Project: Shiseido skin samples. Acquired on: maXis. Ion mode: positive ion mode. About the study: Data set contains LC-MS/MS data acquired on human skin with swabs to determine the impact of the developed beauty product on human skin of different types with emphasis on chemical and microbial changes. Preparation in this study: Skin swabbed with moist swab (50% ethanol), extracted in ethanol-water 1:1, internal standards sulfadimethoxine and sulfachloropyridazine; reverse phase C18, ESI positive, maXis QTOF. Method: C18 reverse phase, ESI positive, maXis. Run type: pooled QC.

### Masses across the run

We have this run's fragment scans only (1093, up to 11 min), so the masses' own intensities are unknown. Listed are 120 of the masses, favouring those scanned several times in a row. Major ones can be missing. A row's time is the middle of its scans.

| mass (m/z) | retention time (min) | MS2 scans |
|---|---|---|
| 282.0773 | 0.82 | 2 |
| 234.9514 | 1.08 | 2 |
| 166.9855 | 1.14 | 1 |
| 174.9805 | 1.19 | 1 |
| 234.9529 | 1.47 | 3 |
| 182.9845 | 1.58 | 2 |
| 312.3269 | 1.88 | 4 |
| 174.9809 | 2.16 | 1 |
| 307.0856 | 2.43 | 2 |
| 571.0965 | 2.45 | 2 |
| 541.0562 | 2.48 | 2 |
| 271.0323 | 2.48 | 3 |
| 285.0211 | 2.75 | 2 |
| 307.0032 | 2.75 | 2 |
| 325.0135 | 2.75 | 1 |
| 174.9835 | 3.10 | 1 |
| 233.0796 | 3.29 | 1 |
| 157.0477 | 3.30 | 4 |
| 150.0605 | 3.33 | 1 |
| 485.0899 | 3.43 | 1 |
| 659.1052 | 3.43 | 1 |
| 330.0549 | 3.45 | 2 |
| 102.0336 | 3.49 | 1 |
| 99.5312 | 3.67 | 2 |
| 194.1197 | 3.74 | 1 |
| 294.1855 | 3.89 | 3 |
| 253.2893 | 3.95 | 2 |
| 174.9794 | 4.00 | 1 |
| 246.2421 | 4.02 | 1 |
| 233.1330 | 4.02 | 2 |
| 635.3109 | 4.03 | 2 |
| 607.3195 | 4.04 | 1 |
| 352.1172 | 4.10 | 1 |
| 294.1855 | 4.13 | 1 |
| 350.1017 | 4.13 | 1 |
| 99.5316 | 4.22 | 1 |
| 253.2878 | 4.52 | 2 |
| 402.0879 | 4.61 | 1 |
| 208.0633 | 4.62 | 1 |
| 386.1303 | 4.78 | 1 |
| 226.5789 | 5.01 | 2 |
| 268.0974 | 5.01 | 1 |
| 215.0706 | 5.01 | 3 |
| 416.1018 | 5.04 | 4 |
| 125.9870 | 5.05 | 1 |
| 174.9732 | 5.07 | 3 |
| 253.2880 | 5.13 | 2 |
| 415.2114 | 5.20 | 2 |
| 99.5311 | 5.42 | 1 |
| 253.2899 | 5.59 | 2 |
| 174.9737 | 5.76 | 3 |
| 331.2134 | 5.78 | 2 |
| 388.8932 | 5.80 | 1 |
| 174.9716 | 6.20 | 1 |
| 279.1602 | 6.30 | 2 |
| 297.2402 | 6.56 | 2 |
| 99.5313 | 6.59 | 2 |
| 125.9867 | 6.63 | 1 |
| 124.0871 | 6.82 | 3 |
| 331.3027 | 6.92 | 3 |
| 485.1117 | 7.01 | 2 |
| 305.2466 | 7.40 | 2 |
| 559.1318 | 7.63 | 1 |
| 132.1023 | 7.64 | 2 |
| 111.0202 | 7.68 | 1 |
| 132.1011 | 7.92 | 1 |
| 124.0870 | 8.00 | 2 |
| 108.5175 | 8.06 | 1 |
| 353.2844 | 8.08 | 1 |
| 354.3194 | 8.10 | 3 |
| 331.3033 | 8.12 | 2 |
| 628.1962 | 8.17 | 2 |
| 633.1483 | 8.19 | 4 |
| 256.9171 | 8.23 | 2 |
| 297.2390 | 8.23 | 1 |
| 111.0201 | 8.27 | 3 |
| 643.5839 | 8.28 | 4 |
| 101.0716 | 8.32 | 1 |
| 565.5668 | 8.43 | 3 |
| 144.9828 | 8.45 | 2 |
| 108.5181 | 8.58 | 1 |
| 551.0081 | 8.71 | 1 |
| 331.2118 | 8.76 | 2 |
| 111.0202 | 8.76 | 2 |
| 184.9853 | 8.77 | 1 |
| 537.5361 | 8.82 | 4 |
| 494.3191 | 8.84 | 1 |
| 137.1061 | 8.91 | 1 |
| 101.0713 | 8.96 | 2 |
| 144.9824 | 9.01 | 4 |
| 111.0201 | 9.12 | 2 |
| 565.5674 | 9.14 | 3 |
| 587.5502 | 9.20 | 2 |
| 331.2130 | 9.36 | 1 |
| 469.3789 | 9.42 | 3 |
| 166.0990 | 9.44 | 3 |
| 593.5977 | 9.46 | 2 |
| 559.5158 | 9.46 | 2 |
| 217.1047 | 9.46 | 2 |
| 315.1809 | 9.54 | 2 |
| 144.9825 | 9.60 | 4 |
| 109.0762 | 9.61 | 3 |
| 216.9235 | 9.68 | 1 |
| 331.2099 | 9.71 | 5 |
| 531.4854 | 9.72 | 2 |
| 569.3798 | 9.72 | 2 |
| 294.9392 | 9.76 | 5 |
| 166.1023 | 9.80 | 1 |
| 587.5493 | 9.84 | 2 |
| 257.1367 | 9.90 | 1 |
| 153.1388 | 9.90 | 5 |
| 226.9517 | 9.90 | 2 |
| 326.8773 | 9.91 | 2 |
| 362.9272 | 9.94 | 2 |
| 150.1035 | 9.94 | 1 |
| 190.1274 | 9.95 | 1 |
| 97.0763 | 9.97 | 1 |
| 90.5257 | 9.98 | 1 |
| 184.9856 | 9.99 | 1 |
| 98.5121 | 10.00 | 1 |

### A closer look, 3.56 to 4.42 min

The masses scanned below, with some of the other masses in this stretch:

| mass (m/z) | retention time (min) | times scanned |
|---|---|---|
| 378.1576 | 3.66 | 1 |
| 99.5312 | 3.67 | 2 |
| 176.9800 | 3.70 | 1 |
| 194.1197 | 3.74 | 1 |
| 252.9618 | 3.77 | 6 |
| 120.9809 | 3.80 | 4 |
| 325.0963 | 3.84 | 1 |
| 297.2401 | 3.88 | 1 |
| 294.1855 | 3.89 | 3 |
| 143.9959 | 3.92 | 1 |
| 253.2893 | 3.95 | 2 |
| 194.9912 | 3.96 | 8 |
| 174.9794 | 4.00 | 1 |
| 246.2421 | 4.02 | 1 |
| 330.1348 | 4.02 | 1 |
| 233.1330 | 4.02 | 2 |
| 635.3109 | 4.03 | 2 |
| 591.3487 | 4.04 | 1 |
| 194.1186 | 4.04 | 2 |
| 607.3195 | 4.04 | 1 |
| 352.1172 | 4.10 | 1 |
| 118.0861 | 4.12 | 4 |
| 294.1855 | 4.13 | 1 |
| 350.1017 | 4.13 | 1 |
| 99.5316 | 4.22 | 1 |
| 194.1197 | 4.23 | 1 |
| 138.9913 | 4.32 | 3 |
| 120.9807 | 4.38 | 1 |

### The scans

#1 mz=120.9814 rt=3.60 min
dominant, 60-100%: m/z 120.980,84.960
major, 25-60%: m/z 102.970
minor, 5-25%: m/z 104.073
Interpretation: Likely inorganic or metal-containing ion.

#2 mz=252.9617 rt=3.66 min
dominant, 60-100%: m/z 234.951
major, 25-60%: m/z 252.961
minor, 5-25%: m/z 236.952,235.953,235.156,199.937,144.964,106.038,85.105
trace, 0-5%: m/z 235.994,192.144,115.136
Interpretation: Likely inorganic or metal-containing ion. This scan alone may not settle the call.

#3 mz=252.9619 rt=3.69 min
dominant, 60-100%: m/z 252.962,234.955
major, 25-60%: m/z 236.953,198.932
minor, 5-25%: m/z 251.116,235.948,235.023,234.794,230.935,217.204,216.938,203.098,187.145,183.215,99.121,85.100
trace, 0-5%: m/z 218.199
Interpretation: Likely inorganic or metal-containing ion. This scan alone may not settle the call.

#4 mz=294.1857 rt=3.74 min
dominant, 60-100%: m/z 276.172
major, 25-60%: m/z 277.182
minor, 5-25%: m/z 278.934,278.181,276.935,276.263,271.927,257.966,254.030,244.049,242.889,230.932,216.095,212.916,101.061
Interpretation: Ranked ion formulas (unconfirmed): C20H24NO+ 0.74. If right, neutral C20H23NO, [M+H]+.

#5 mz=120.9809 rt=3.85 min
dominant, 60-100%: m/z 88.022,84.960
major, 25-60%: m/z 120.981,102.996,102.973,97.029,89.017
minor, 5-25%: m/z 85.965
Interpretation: Probably not a sample metabolite as such: calcium adduct ion, CaCH5O4+. This scan alone may not settle the call.

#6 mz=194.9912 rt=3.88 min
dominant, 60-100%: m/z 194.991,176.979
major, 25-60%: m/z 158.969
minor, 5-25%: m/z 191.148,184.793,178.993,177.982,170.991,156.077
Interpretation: Ion formula probably C6H4NaO6+. This scan alone may not settle the call.
Structure candidates for C6H4O6 [M+Na]+, most likely first: 0.07 Tetrahydroxyquinone, O=C1C(O)=C(O)C(=O)C(O)=C1O; 0.06 3-hydroxyfuran-2,4-dicarboxylic acid, O=C(O)c1coc(C(=O)O)c1O (in silico); 0.87 other

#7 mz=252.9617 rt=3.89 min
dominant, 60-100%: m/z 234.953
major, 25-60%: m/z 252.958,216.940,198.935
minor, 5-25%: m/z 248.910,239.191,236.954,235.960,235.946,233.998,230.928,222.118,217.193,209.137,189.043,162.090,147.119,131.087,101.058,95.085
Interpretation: Likely inorganic or metal-containing ion. This scan alone may not settle the call.

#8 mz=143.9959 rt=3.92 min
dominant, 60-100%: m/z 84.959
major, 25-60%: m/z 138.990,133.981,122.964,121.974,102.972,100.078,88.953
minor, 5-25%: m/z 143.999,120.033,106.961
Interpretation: Likely inorganic or metal-containing ion. This scan alone may not settle the call.

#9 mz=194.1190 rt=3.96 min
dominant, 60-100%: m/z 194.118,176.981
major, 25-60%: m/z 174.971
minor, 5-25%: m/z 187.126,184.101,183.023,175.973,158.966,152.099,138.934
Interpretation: Likely inorganic or metal-containing ion.

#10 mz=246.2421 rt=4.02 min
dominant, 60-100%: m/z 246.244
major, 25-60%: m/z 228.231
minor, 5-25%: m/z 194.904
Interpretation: Ion formula probably C14H32NO2+. This scan alone may not settle the call.
Peak formulas, by exact mass: m/z 228.231 C14H30NO+ loss of H2O; m/z 246.244 C14H32NO2+ precursor

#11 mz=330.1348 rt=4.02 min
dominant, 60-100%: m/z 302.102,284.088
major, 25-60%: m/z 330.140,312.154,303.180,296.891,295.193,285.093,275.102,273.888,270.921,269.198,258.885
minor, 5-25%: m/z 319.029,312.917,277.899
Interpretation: Ion formula probably C18H20NO5+. This scan alone may not settle the call. Much of the strong signal is not assigned to this ion.

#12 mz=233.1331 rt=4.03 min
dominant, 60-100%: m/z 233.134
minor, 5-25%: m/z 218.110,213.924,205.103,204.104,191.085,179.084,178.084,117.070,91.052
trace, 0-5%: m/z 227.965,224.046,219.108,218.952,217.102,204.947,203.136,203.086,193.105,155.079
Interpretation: Composition C18H17+; not identified further. This scan alone may not settle the call.
Peak formulas, by exact mass: m/z 117.070 C9H9+ loss of C9H8; m/z 179.084 C14H11+ loss of C4H6; m/z 191.085 C15H11+ loss of C3H6; m/z 203.086 C16H11+ loss of C2H6; m/z 205.103 C16H13+ loss of C2H4; m/z 217.102 C17H13+ loss of CH4; m/z 233.134 C18H17+ precursor
Structure candidates, most likely first: 0.09 C=CC=C1c2ccccc2CCc2ccccc21 as [M+H]+; 0.03 OCCC=C1c2ccccc2CCc2ccccc21 as [M+H-H2O]+; 0.88 other

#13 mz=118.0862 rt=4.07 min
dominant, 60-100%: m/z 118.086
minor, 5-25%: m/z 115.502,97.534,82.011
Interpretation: Composition C5H12NO2+; not identified further. This scan alone may not settle the call.

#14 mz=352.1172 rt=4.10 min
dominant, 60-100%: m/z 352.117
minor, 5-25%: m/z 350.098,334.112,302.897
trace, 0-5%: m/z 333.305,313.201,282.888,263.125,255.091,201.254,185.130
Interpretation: Ion formula probably C18H19NNaO5+. Another ion of the same compound would help confirm this.

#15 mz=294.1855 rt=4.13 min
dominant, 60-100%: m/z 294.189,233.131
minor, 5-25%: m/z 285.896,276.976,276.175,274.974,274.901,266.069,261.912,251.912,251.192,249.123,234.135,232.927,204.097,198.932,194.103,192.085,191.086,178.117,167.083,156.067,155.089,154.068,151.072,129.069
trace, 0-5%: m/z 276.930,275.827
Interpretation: Tentatively Amitriptylinoxide, C[N+](C)([O-])CCC=C1c2ccccc2CCc2ccccc21 (C20H23NO, [M+H]+).

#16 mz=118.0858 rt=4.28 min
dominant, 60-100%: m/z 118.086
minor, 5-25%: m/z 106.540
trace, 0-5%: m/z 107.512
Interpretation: Ion formula probably C5H12NO2+. This scan alone may not settle the call.

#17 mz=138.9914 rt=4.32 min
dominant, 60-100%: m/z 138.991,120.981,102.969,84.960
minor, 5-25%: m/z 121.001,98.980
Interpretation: Probably not a sample metabolite as such: calcium adduct ion, CaCH7O5+.

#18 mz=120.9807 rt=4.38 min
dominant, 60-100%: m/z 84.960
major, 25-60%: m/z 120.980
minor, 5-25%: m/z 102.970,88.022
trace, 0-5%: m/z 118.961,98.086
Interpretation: Probably not a sample metabolite as such: calcium adduct ion, CaCH5O4+. This scan alone may not settle the call.

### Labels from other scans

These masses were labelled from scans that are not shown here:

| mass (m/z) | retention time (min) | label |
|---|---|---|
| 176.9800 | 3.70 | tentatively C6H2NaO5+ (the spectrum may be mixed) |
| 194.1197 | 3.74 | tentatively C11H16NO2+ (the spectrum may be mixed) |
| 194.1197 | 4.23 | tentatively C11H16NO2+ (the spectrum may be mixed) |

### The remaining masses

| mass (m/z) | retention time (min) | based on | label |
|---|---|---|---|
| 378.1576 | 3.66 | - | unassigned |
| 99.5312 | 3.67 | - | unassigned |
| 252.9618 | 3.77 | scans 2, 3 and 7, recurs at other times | probably an inorganic or metal-containing ion (perhaps background, or a peak's tail) |
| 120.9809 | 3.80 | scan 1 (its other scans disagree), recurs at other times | probably an inorganic or metal-containing ion (perhaps background, or a peak's tail) |
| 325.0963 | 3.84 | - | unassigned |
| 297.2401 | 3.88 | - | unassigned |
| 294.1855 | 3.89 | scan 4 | unassigned |
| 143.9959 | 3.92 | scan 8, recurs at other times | probably an inorganic or metal-containing ion (perhaps background, or a peak's tail) |
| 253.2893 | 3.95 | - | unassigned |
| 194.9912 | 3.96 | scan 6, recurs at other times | tentatively C6H4NaO6+ (perhaps background, or a peak's tail) |
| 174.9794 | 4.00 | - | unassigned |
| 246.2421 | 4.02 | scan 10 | tentatively C14H32NO2+ |
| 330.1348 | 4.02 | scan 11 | tentatively C18H20NO5+ (the spectrum may be mixed) |
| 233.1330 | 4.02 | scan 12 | probably C18H17+ |
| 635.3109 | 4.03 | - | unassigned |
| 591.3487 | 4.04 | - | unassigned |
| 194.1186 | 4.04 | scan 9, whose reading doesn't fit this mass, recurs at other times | unassigned (perhaps background, or a peak's tail) |
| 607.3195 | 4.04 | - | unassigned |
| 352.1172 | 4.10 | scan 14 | tentatively C18H19NNaO5+ |
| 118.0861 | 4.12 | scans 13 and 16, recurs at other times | probably C5H12NO2+ (perhaps background, or a peak's tail) |
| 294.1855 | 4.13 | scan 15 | tentatively Amitriptylinoxide, C20H23NO [M+H]+ |
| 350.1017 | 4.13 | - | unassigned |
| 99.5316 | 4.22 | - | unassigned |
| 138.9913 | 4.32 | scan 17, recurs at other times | probably a calcium adduct ion (perhaps background, or a peak's tail) |
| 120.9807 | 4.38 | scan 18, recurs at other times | probably a calcium adduct ion (perhaps background, or a peak's tail) |